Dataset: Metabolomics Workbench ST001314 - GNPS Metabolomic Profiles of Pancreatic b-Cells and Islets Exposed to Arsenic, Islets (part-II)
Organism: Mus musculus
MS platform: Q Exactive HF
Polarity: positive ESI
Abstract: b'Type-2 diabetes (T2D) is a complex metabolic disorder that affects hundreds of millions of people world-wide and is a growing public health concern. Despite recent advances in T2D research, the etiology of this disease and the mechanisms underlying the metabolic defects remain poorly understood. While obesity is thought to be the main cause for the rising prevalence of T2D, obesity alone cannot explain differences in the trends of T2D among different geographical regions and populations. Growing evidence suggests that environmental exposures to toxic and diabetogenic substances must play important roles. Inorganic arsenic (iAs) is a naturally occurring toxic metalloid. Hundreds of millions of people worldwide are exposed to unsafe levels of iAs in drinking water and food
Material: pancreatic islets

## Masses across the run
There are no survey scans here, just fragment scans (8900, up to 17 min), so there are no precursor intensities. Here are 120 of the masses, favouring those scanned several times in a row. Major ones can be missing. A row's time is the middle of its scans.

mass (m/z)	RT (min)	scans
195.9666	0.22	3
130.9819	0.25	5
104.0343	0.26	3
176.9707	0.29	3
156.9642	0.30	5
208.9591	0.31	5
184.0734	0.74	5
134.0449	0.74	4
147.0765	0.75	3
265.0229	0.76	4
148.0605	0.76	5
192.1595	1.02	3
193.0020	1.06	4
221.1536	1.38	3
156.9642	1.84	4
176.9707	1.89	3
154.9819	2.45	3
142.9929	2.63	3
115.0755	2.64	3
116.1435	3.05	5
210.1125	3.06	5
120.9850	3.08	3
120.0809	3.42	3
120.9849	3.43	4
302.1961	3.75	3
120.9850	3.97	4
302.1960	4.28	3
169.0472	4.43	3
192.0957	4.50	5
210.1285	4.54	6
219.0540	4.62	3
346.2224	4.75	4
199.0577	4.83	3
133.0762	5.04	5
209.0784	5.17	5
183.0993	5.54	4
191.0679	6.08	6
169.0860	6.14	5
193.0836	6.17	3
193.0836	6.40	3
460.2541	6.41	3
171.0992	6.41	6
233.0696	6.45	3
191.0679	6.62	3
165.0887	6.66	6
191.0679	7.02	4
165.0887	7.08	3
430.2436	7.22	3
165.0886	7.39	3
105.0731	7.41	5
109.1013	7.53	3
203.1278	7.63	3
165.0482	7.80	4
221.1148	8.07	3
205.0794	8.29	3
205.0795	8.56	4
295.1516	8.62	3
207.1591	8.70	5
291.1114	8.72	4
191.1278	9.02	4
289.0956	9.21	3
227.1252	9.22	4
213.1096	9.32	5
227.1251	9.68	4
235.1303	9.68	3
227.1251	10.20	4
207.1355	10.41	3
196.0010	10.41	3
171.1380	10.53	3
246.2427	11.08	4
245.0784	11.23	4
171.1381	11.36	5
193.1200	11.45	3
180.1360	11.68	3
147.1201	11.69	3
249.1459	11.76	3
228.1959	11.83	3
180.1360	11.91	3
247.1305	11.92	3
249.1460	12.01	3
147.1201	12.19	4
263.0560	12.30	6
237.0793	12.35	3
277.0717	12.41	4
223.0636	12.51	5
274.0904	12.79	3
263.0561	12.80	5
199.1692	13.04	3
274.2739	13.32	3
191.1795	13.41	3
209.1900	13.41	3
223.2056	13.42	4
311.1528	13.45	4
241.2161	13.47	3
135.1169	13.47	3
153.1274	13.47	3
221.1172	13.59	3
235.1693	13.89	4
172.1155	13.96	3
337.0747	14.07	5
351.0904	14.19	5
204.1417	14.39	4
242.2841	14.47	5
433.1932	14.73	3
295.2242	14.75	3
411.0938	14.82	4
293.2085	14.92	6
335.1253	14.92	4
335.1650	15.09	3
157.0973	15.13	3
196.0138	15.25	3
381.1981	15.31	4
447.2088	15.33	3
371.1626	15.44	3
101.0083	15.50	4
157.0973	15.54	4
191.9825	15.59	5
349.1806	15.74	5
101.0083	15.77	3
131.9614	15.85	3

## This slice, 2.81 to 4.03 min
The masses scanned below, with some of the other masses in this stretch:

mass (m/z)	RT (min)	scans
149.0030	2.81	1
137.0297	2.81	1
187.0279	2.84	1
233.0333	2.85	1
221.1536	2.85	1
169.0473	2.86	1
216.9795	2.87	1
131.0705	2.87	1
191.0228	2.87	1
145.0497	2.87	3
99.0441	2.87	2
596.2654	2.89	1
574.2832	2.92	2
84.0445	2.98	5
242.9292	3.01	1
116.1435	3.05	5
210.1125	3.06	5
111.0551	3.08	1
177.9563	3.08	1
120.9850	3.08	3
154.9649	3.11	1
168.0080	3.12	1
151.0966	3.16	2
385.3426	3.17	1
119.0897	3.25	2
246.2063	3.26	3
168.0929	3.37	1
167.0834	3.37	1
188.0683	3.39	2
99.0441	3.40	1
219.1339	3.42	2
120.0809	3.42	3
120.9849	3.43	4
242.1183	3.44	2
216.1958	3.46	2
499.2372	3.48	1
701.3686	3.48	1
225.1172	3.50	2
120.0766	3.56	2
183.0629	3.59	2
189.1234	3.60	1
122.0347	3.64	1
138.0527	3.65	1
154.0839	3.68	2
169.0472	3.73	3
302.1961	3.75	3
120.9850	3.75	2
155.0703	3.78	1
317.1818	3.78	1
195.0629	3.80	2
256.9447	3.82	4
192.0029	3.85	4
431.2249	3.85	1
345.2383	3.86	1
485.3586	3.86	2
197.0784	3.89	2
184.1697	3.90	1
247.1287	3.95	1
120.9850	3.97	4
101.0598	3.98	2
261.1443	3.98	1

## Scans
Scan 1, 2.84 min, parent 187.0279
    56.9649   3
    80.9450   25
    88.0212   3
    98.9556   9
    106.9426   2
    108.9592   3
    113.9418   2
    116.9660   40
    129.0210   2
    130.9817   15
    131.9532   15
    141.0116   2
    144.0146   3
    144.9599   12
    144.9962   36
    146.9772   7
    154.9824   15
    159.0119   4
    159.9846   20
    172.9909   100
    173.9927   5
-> Likely inorganic or metal-containing ion. Confidence 0.80.

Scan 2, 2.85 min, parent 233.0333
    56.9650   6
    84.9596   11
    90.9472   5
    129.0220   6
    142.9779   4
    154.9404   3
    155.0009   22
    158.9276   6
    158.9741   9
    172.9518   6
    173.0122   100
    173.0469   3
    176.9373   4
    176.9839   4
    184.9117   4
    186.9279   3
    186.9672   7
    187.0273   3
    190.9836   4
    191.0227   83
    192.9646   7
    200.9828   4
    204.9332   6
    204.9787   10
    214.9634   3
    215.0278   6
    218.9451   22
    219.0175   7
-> Likely inorganic or metal-containing ion. Confidence 0.80.

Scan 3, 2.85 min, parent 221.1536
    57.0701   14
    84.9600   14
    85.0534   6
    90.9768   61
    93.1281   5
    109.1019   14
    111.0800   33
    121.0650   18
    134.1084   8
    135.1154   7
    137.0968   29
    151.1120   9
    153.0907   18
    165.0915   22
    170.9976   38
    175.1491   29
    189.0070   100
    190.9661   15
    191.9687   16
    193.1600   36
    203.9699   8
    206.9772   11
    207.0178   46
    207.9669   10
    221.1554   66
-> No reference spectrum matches. No confident formula. Mass differences fit CH2O2 to 175.1491, C4H8 to 165.0915, C5H8 to 153.0907.

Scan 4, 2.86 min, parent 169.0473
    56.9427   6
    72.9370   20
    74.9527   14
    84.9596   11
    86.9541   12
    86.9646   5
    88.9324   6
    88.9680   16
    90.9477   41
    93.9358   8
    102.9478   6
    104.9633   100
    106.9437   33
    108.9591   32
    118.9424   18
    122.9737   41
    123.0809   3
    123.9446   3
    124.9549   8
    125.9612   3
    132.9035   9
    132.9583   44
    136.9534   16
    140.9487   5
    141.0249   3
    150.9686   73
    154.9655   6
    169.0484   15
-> Likely inorganic or metal-containing ion. Confidence 0.80.

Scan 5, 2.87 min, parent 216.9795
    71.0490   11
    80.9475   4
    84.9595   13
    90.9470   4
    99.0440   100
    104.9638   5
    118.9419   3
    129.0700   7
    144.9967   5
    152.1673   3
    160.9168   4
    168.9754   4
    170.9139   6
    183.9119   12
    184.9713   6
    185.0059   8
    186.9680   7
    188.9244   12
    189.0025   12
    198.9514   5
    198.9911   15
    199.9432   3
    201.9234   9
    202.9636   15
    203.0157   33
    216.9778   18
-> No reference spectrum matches. No confident formula.

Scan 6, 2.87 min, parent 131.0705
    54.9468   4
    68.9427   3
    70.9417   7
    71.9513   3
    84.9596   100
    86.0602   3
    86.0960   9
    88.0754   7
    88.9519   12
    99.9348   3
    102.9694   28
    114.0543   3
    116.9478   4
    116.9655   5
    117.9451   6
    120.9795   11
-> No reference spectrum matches. No confident formula.

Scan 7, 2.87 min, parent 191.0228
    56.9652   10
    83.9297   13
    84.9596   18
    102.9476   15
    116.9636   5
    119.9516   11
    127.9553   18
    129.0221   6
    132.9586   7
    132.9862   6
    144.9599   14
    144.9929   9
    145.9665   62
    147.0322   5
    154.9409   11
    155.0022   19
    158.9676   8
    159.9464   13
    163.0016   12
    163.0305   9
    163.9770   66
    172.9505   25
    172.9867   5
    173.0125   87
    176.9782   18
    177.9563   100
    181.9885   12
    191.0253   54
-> Likely inorganic or metal-containing ion. Confidence 0.80.

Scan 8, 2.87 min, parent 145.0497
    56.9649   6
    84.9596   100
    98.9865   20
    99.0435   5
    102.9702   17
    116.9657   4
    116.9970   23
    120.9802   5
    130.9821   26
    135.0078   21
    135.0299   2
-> Tentative composition C6H9O4+. Much of the strong signal is not assigned to this ion.

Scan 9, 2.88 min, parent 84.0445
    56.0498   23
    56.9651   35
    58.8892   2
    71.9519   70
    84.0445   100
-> Ion formula C4H6NO+; adduct and structure open. This ion alone may not settle the call.

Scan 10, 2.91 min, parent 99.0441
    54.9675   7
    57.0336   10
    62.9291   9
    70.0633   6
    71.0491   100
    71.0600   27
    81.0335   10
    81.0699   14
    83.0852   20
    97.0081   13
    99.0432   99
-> Tentative composition C5H7O2+. Confidence 0.53.
Annotated peaks:
- 57.0336 C3H5O+
- 71.0491 C4H7O+
- 81.0335 C5H5O+
- 99.0432 C5H7O2+ precursor

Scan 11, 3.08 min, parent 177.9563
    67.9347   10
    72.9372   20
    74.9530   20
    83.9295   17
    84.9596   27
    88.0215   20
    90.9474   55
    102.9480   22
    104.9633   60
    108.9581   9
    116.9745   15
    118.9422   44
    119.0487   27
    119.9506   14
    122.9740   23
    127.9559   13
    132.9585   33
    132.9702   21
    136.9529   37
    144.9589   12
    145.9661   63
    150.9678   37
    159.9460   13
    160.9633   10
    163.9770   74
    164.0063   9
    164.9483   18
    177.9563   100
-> Likely inorganic or metal-containing ion. Confidence 0.80.

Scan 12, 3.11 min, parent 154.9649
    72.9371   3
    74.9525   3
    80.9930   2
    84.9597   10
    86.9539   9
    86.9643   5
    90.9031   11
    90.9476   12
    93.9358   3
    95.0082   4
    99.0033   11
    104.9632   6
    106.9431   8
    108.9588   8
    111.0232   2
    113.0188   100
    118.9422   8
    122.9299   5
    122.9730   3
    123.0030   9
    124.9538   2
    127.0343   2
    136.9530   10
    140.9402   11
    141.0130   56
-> Likely inorganic or metal-containing ion. Confidence 0.80.

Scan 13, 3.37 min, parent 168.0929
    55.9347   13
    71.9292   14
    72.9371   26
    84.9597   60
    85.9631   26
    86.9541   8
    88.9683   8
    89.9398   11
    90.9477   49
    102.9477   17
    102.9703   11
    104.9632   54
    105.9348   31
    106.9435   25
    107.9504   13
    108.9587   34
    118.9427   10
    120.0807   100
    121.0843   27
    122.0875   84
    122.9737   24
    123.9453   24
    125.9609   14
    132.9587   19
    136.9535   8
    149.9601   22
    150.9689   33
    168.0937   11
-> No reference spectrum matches. No confident formula. Mass differences fit CH2O2 to 122.0875.

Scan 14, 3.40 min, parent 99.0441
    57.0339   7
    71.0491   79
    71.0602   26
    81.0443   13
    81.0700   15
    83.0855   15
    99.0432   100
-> Likely formula C5H6O2 ([M+H]+, ion C5H7O2+). Confidence 0.96.
Annotated peaks:
- 57.0339 C3H5O+
- 71.0491 C4H7O+
- 99.0432 C5H7O2+ precursor

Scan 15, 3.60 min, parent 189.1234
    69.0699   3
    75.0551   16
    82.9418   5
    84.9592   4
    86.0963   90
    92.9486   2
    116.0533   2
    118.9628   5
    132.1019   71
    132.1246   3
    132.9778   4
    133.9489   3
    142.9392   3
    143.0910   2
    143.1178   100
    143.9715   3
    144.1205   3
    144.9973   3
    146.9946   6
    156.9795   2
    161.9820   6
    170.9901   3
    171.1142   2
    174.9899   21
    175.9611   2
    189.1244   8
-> Likely formula C8H16N2O3 ([M+H]+, ion C8H17N2O3+). Confidence 0.94.
Annotated peaks:
- 75.0551 C2H7N2O+
- 86.0963 C5H12N+
- 132.1019 C6H14NO2+
- 143.1178 C7H15N2O+
- 189.1244 C8H17N2O3+ precursor
Candidates for C8H16N2O3 [M+H]+, with the chance of each:
- 0.15 Gly-Ile, CCC(C)C(NC(=O)CN)C(=O)O
- 0.12 Gly-Leu, CC(C)CC(NC(=O)CN)C(=O)O
- 0.73 not listed

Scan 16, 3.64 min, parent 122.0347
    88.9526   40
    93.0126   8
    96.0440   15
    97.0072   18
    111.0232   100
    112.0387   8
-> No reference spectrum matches. No confident formula.

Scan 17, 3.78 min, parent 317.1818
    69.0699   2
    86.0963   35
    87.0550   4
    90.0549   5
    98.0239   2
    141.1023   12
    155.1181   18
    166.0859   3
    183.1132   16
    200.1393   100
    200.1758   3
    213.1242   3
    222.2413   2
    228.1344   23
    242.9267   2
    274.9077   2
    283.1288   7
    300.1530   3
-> Likely formula C13H24N4O5 ([M+H]+, ion C13H25N4O5+). Confidence 0.99.
Annotated peaks:
- 86.0963 C5H12N+
- 90.0549 C3H8NO2+
- 141.1023 C7H13N2O+
- 155.1181 C8H15N2O+
- 183.1132 C9H15N2O2+
- 200.1393 C9H18N3O2+
- 228.1344 C10H18N3O3+
Candidates for C13H24N4O5 [M+H]+, with the chance of each:
- 0.41 Asn-Ile-Ala, CCC(C)C(NC(=O)C(N)CC(N)=O)C(=O)NC(C)C(=O)O
- 0.07 Asn-Leu-Ala, CC(C)CC(NC(=O)C(N)CC(N)=O)C(=O)NC(C)C(=O)O
- 0.52 not listed

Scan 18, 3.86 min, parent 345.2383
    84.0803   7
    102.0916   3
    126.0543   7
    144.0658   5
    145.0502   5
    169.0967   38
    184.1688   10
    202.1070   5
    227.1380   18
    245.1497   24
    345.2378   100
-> Ion formula C17H33N2O5+; adduct and structure open. Confidence 0.94.
Annotated peaks:
- 84.0803 C5H10N+
- 102.0916 C5H12NO+
- 126.0543 C6H8NO2+
- 144.0658 C6H10NO3+
- 145.0502 C6H9O4+
- 169.0967 C8H13N2O2+
- 184.1688 C11H22NO+
- 202.1070 C9H16NO4+
- 227.1380 C11H19N2O3+
- 245.1497 C11H21N2O4+
- 345.2378 C17H33N2O5+ precursor

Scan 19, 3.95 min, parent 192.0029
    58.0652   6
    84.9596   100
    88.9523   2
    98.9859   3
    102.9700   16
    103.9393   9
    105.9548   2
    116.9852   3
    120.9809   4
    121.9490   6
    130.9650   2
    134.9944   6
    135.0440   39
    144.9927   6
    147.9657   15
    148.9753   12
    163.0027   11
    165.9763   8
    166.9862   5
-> Likely inorganic or metal-containing ion. Confidence 0.80.

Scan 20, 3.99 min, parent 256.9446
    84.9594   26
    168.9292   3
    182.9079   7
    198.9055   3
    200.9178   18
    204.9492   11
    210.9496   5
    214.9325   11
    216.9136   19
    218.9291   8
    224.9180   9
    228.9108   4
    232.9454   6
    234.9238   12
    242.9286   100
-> Likely inorganic or metal-containing ion. Confidence 0.80.

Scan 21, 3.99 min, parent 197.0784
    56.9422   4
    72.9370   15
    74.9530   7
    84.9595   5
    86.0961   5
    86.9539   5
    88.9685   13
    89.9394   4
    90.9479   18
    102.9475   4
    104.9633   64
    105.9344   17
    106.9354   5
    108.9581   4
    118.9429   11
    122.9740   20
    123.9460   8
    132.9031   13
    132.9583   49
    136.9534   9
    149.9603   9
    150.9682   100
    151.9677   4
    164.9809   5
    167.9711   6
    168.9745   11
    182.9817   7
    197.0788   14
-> Likely inorganic or metal-containing ion. Confidence 0.80.

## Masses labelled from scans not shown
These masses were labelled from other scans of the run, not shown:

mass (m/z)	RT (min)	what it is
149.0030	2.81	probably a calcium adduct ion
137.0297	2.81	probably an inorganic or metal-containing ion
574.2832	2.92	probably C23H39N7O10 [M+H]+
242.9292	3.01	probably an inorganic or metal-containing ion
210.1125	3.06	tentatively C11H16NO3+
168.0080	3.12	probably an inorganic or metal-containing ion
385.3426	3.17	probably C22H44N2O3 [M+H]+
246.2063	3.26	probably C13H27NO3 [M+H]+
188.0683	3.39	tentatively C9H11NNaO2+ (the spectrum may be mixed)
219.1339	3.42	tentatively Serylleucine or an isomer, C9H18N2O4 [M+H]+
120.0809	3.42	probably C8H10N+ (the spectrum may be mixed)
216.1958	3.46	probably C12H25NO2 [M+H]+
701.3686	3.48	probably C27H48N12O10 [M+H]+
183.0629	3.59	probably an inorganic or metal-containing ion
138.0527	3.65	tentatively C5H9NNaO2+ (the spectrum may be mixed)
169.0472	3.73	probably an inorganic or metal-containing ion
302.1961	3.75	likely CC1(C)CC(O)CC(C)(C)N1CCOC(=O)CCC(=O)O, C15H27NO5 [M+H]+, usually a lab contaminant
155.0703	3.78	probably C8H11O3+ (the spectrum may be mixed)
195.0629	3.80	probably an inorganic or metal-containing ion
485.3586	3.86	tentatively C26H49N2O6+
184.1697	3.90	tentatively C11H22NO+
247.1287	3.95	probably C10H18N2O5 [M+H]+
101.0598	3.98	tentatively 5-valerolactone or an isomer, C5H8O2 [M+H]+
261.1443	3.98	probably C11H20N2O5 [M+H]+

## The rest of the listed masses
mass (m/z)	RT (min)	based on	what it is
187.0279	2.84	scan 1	probably an inorganic or metal-containing ion
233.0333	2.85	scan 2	probably an inorganic or metal-containing ion
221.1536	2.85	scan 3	no label
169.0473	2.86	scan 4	probably an inorganic or metal-containing ion
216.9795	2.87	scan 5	no label
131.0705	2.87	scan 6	no label
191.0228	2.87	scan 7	probably an inorganic or metal-containing ion
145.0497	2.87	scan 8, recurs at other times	tentatively C6H9O4+ (the spectrum may be mixed) (perhaps background, or a peak's tail)
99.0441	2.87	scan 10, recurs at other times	tentatively C5H7O2+ (perhaps background, or a peak's tail)
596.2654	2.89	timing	probably [M+Na]+ of the molecule that gives 574.2832 (C23H39N7O10)
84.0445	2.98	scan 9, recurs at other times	probably C4H6NO+ (perhaps background, or a peak's tail)
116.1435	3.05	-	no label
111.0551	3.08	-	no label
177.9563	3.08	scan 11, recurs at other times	probably an inorganic or metal-containing ion (perhaps background, or a peak's tail)
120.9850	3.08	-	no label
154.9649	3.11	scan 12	probably an inorganic or metal-containing ion
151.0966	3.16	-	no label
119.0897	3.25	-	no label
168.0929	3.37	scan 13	no label
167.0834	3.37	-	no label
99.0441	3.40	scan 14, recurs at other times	probably C5H6O2 [M+H]+ (perhaps background, or a peak's tail)
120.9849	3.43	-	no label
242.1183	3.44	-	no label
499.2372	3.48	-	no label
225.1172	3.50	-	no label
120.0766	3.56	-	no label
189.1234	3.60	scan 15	probably C8H16N2O3 [M+H]+
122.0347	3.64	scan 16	no label
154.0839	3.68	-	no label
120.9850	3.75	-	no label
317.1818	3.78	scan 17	probably C13H24N4O5 [M+H]+
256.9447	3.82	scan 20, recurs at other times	probably an inorganic or metal-containing ion (perhaps background, or a peak's tail)
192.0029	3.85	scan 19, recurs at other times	probably an inorganic or metal-containing ion (perhaps background, or a peak's tail)
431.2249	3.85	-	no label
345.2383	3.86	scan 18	C17H33N2O5+
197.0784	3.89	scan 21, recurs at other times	probably an inorganic or metal-containing ion (perhaps background, or a peak's tail)
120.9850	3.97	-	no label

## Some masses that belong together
- At 2.92 min, 2 masses probably come from one molecule, C23H39N7O10: 574.2832 [M+H]+ and 596.2654 [M+Na]+.